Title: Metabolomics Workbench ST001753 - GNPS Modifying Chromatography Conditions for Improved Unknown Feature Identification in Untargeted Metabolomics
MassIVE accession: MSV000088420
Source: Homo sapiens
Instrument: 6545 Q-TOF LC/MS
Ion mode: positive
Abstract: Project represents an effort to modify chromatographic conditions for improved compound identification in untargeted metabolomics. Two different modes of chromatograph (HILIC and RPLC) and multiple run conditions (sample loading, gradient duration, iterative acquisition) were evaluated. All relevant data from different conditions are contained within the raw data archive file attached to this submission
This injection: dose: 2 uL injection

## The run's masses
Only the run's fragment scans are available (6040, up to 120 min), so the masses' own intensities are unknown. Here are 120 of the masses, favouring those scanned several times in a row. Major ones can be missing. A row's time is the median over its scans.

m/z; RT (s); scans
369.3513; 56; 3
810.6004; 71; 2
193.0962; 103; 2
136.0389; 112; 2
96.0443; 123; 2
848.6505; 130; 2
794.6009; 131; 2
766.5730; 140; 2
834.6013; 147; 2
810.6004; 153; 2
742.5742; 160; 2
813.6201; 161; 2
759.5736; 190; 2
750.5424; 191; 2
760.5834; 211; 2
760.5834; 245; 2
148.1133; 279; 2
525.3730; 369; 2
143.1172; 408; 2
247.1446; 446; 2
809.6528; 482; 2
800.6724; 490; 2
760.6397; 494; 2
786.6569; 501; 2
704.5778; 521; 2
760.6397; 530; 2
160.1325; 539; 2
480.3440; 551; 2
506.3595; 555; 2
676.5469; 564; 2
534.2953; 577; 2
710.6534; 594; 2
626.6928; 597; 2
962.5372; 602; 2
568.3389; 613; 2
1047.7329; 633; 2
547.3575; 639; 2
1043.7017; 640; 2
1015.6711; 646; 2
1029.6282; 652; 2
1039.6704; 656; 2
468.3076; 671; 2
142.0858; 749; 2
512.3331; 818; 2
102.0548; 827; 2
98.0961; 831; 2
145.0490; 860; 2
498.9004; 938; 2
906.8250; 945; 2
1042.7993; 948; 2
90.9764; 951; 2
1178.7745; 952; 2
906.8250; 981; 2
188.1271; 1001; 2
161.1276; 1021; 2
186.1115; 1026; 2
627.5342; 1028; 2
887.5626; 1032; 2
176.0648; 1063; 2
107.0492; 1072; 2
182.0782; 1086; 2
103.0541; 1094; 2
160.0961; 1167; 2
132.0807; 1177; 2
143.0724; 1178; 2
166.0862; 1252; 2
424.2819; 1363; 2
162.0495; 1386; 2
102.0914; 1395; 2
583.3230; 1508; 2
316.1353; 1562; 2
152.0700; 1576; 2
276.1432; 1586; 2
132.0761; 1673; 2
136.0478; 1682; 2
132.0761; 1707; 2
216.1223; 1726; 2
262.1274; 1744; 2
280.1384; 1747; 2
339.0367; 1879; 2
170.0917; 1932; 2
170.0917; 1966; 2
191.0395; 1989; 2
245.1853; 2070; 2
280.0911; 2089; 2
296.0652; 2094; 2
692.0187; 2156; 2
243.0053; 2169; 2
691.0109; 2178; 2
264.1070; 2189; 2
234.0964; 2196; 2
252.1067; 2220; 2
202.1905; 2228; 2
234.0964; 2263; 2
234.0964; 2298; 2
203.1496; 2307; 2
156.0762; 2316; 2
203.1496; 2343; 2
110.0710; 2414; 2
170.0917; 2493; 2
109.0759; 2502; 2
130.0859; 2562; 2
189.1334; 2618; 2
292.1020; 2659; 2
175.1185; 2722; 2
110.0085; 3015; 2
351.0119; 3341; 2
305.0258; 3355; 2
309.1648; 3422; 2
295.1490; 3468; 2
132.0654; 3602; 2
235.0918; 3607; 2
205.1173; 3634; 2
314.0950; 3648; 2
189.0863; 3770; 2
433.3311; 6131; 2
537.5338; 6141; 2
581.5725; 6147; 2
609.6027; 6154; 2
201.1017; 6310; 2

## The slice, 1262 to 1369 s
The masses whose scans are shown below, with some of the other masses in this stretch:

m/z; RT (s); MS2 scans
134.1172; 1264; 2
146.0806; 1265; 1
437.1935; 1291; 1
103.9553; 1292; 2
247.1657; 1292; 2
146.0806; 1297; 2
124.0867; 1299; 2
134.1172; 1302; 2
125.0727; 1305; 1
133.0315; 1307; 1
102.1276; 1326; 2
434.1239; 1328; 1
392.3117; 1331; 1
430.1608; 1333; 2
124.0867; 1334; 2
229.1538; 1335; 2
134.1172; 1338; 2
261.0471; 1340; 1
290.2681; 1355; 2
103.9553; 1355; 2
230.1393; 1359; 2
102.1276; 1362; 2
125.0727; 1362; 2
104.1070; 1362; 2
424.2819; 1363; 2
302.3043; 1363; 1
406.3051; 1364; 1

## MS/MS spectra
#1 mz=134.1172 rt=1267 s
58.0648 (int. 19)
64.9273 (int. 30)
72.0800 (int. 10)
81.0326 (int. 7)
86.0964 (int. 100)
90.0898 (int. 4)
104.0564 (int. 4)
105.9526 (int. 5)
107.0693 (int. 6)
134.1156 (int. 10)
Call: Ion C6H16NO2+, likely [M+H]+ of C6H15NO2; structure open. This scan alone may not settle the call.
Peaks: 58.0648 = C3H8N+; 72.0800 = C4H10N+; 86.0964 = C5H12N+

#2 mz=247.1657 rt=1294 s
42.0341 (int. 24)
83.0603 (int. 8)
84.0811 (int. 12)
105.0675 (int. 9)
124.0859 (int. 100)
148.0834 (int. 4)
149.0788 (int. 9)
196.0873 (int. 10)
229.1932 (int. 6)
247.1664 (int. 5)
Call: Composition C12H19N6+; not identified further.
Peaks: 42.0341 = C2H4N+; 83.0603 = C4H7N2+; 84.0811 = C5H10N+; 124.0859 = C6H10N3+; 247.1664 = precursor

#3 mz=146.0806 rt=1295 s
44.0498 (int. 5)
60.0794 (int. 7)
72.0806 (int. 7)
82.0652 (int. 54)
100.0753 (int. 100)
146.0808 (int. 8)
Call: Ion C6H12NO3+, likely [M+H]+ of C6H11NO3; structure open.
Structure candidates for C6H11NO3 [M+H]+, most likely first: CN1CC(O)CC1C(=O)O, p=0.16; O=C(O)C1CCC(O)CN1, p=0.09; other, p=0.75
Peaks: 44.0498 = C2H6N+; 72.0806 = C4H10N+; 82.0652 = C5H8N+; 100.0753 = C5H10NO+; 146.0808 = precursor

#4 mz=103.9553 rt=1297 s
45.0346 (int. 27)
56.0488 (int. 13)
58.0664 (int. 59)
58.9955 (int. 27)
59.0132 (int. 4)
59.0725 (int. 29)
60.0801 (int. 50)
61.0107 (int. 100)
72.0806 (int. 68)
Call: Unknown.

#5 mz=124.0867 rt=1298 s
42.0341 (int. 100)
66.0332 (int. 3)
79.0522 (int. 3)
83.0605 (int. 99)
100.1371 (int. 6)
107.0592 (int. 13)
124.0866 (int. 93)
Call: Composition C6H10N3+; not identified further.
Peaks: 42.0341 = C2H4N+; 83.0605 = C4H7N2+; 107.0592 = C6H7N2+; 124.0866 = precursor

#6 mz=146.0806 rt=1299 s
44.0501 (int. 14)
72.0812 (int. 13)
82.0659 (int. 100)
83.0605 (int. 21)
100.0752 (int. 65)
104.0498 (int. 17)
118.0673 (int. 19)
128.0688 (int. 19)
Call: Ion C6H12NO3+, likely [M+H]+ of C6H11NO3; structure open.
Peaks: 44.0501 = C2H6N+; 72.0812 = C4H10N+; 82.0659 = C5H8N+; 100.0752 = C5H10NO+

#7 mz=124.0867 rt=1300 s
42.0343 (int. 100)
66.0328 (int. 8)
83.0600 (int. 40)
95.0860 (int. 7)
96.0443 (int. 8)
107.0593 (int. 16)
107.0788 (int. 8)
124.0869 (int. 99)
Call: Composition C6H10N3+; not identified further.
Peaks: 42.0343 = C2H4N+; 66.0328 = C4H4N+; 83.0600 = C4H7N2+; 107.0593 = C6H7N2+; 124.0869 = precursor

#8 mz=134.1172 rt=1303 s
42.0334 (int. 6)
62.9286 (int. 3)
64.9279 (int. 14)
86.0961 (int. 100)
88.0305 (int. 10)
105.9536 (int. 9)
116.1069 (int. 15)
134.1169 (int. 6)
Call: Ion C6H16NO2+, likely [M+H]+ of C6H15NO2; structure open.
Peaks: 42.0334 = C2H4N+; 86.0961 = C5H12N+; 116.1069 = C6H14NO+; 134.1169 = precursor

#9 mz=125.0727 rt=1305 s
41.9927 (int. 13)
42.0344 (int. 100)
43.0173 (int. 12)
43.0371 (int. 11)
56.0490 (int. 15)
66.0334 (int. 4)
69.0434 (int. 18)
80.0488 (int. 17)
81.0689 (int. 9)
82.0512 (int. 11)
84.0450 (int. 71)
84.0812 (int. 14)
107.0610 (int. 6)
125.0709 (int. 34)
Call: Composition C6H9N2O+; not identified further.
Peaks: 42.0344 = C2H4N+; 43.0173 = C2H3O+; 56.0490 = C3H6N+; 66.0334 = C4H4N+; 80.0488 = C5H6N+; 84.0450 = C4H6NO+; 107.0610 = C6H7N2+; 125.0709 = precursor

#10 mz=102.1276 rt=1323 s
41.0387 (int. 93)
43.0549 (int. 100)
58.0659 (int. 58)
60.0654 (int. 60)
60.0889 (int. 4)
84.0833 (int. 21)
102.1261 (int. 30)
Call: Composition C6H16N+; not identified further.
Peaks: 41.0387 = C3H5+; 43.0549 = C3H7+; 58.0659 = C3H8N+

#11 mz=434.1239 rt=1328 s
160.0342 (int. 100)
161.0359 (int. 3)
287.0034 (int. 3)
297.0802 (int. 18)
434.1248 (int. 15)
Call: Tentative formulas, best first: C19H25NNaO7S+, score 0.10.

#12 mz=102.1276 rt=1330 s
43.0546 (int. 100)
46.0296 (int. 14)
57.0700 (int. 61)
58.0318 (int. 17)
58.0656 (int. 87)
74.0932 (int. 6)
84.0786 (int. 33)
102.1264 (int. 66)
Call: Composition C6H16N+; not identified further. Class: Organonitrogen compounds.
Peaks: 43.0546 = C3H7+; 57.0700 = C4H9+; 58.0656 = C3H8N+; 102.1264 = precursor

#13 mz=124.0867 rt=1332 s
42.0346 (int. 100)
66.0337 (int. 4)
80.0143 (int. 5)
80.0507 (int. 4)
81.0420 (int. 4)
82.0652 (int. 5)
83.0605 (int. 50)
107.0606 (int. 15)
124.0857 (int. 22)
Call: Composition C6H10N3+; not identified further.
Peaks: 42.0346 = C2H4N+; 82.0652 = C5H8N+; 83.0605 = C4H7N2+; 107.0606 = C6H7N2+; 124.0857 = precursor

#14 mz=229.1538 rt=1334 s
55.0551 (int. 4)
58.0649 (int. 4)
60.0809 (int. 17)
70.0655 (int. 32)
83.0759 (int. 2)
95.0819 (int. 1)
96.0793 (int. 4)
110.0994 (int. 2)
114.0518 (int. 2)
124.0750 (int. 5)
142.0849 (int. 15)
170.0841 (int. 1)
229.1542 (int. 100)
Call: Composition C11H21N2O3+; not identified further.
Peaks: 55.0551 = C4H7+; 58.0649 = C3H8N+; 60.0809 = C3H10N+; 70.0655 = C4H8N+; 124.0750 = C7H10NO+; 229.1542 = precursor

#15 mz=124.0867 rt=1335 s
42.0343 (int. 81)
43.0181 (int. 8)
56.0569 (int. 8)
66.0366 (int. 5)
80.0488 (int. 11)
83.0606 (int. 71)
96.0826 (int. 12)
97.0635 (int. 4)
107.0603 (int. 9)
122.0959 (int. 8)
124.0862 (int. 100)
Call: Composition C6H10N3+; not identified further.
Peaks: 42.0343 = C2H4N+; 80.0488 = C5H6N+; 83.0606 = C4H7N2+; 107.0603 = C6H7N2+; 124.0862 = precursor

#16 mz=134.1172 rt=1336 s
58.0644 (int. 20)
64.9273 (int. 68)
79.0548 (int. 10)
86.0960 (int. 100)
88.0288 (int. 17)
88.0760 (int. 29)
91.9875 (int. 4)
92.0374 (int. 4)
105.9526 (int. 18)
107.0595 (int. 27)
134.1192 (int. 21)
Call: Ion C6H16NO2+, likely [M+H]+ of C6H15NO2; structure open.
Peaks: 58.0644 = C3H8N+; 86.0960 = C5H12N+; 88.0760 = C4H10NO+

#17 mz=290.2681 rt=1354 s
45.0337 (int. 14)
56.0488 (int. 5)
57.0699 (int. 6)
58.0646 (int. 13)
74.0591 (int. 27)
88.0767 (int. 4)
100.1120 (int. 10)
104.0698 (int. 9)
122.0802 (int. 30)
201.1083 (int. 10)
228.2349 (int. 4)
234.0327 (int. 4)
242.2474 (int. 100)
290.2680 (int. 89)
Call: Composition C16H36NO3+; not identified further.
Peaks: 45.0337 = C2H5O+; 56.0488 = C3H6N+; 57.0699 = C4H9+; 58.0646 = C3H8N+; 74.0591 = C3H8NO+; 100.1120 = C6H14N+; 104.0698 = C4H10NO2+; 122.0802 = C4H12NO3+; 242.2474 = C15H32NO+; 290.2680 = precursor

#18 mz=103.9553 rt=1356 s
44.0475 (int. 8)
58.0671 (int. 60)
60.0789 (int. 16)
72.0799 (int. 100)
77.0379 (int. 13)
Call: Not annotated.

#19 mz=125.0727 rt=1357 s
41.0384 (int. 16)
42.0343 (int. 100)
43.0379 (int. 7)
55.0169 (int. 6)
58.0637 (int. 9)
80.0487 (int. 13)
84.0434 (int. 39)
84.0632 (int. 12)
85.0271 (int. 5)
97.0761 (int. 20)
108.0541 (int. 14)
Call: Composition C6H9N2O+; not identified further.
Peaks: 41.0384 = C3H5+; 42.0343 = C2H4N+; 55.0169 = C3H3O+; 80.0487 = C5H6N+; 84.0434 = C4H6NO+; 97.0761 = C5H9N2+

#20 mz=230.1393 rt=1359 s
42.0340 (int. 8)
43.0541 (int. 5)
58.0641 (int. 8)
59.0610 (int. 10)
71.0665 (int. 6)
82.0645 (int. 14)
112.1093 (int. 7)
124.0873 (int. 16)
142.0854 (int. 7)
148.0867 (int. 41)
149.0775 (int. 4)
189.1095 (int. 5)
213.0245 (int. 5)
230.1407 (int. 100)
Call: Ion C12H16N5+, likely [M+H]+ of C12H15N5; structure open. This scan alone may not settle the call.
Structure candidates for C12H15N5 [M+H]+, most likely first: Cc1cc(Nc2cc(C)nc(C)n2)nc(C)n1, p=0.17; Cc1cc(C)nc(Nc2nc(C)cc(C)n2)n1, p=0.15; other, p=0.68
Peaks: 42.0340 = C2H4N+; 43.0541 = C3H7+; 58.0641 = C3H8N+; 59.0610 = C2H7N2+; 82.0645 = C5H8N+; 124.0873 = C6H10N3+; 148.0867 = C8H10N3+; 230.1407 = precursor

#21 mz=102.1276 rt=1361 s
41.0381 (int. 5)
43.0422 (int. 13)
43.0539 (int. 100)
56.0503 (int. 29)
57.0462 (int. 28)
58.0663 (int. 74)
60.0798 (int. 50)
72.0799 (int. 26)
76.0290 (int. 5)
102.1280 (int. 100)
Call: Composition C6H16N+; not identified further.
Peaks: 41.0381 = C3H5+; 43.0539 = C3H7+; 60.0798 = C3H10N+; 72.0799 = C4H10N+; 102.1280 = precursor

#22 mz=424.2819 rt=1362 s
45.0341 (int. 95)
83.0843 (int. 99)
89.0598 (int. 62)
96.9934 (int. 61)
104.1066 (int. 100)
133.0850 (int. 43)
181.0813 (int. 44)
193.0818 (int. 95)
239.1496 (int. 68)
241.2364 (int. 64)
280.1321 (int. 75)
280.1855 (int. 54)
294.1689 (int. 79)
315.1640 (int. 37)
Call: Small ions: 104.1066 C5H14NO+, 89.0598 C4H9O2+, 83.0843 C6H11+, 45.0341 C2H5O+. Commonly read as 104.1066 (choline), 89.0598 (polyethylene glycol unit), though other structures fit.

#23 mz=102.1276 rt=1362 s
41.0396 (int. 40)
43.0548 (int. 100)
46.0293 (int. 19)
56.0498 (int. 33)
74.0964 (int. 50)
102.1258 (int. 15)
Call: Composition C6H16N+; not identified further. Class: Organonitrogen compounds.
Peaks: 43.0548 = C3H7+; 74.0964 = C4H12N+

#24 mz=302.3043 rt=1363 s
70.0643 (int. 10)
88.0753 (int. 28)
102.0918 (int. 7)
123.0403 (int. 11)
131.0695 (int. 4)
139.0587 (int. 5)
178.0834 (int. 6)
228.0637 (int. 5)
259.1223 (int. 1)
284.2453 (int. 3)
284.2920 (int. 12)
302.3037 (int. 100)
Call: Composition C18H40NO2+; not identified further.

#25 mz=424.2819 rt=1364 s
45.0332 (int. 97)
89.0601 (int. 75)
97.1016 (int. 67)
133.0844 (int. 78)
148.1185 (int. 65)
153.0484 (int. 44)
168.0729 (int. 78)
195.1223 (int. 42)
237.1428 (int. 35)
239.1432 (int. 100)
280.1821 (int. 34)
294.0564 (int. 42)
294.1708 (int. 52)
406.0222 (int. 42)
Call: Small ions: 97.1016 C7H13+, 89.0601 C4H9O2+, 45.0332 C2H5O+. Commonly read as 89.0601 (polyethylene glycol unit), though other structures fit.

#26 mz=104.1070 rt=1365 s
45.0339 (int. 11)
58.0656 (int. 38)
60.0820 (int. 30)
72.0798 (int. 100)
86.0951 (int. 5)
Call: Composition C5H14NO+; not identified further.
Peaks: 45.0339 = C2H5O+; 58.0656 = C3H8N+; 72.0798 = C4H10N+

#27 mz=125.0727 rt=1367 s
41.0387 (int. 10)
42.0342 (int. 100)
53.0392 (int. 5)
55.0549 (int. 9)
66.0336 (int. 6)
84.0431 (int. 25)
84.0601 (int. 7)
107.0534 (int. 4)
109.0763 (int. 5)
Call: Ion C6H9N2O+, likely [M+H]+ of C6H8N2O; structure open.
Structure candidates for C6H8N2O [M+H]+, most likely first: 2,4-dimethyl-1H-pyrimidin-6-one, Cc1cc(=O)[nH]c(C)n1, p=0.07; 2,5-dimethyl-5H-pyrimidin-4-one, CC1=NC(=O)C(C)C=N1, p=0.07; 5-methyl-7,7a-dihydroimidazo[5,1-b][1,3]oxazole, CC1=NCC2OC=CN12, p=0.06; 7-methyl-1,4-dihydro-1,4-diazepin-5-one, CC1=CC(=O)NC=CN1, p=0.05; other, p=0.75
Peaks: 41.0387 = C3H5+; 42.0342 = C2H4N+; 53.0392 = C4H5+; 55.0549 = C4H7+; 66.0336 = C4H4N+

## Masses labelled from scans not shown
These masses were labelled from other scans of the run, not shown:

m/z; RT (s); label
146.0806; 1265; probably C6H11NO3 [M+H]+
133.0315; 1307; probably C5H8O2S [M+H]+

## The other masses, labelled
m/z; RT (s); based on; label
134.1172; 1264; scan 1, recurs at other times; probably C6H15NO2 [M+H]+ (perhaps background, or a peak's tail)
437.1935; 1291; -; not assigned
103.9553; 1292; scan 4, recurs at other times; not assigned (perhaps background, or a peak's tail)
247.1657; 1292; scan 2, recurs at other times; C12H19N6+ (perhaps background, or a peak's tail)
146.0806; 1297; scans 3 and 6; probably C6H11NO3 [M+H]+
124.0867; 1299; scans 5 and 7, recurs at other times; C6H10N3+ (perhaps background, or a peak's tail)
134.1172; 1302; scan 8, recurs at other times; probably C6H15NO2 [M+H]+ (perhaps background, or a peak's tail)
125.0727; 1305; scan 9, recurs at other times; C6H9N2O+ (perhaps background, or a peak's tail)
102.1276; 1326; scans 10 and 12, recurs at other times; C6H16N+ (perhaps background, or a peak's tail)
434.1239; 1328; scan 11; not assigned
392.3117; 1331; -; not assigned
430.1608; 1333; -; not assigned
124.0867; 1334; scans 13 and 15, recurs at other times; C6H10N3+ (perhaps background, or a peak's tail)
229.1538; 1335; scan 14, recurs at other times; C11H21N2O3+ (perhaps background, or a peak's tail)
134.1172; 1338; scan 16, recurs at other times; probably C6H15NO2 [M+H]+ (perhaps background, or a peak's tail)
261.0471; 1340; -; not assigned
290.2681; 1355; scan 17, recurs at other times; C16H36NO3+ (perhaps background, or a peak's tail)
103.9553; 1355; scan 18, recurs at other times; not assigned (perhaps background, or a peak's tail)
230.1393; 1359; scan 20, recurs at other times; probably C12H15N5 [M+H]+ (perhaps background, or a peak's tail)
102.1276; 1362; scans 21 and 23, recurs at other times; C6H16N+ (perhaps background, or a peak's tail)
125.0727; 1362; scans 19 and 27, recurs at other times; probably C6H8N2O [M+H]+ (perhaps background, or a peak's tail)
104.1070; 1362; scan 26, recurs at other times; C5H14NO+ (perhaps background, or a peak's tail)
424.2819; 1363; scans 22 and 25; not assigned
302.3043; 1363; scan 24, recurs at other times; probably C18H40NO2+ (perhaps background, or a peak's tail)
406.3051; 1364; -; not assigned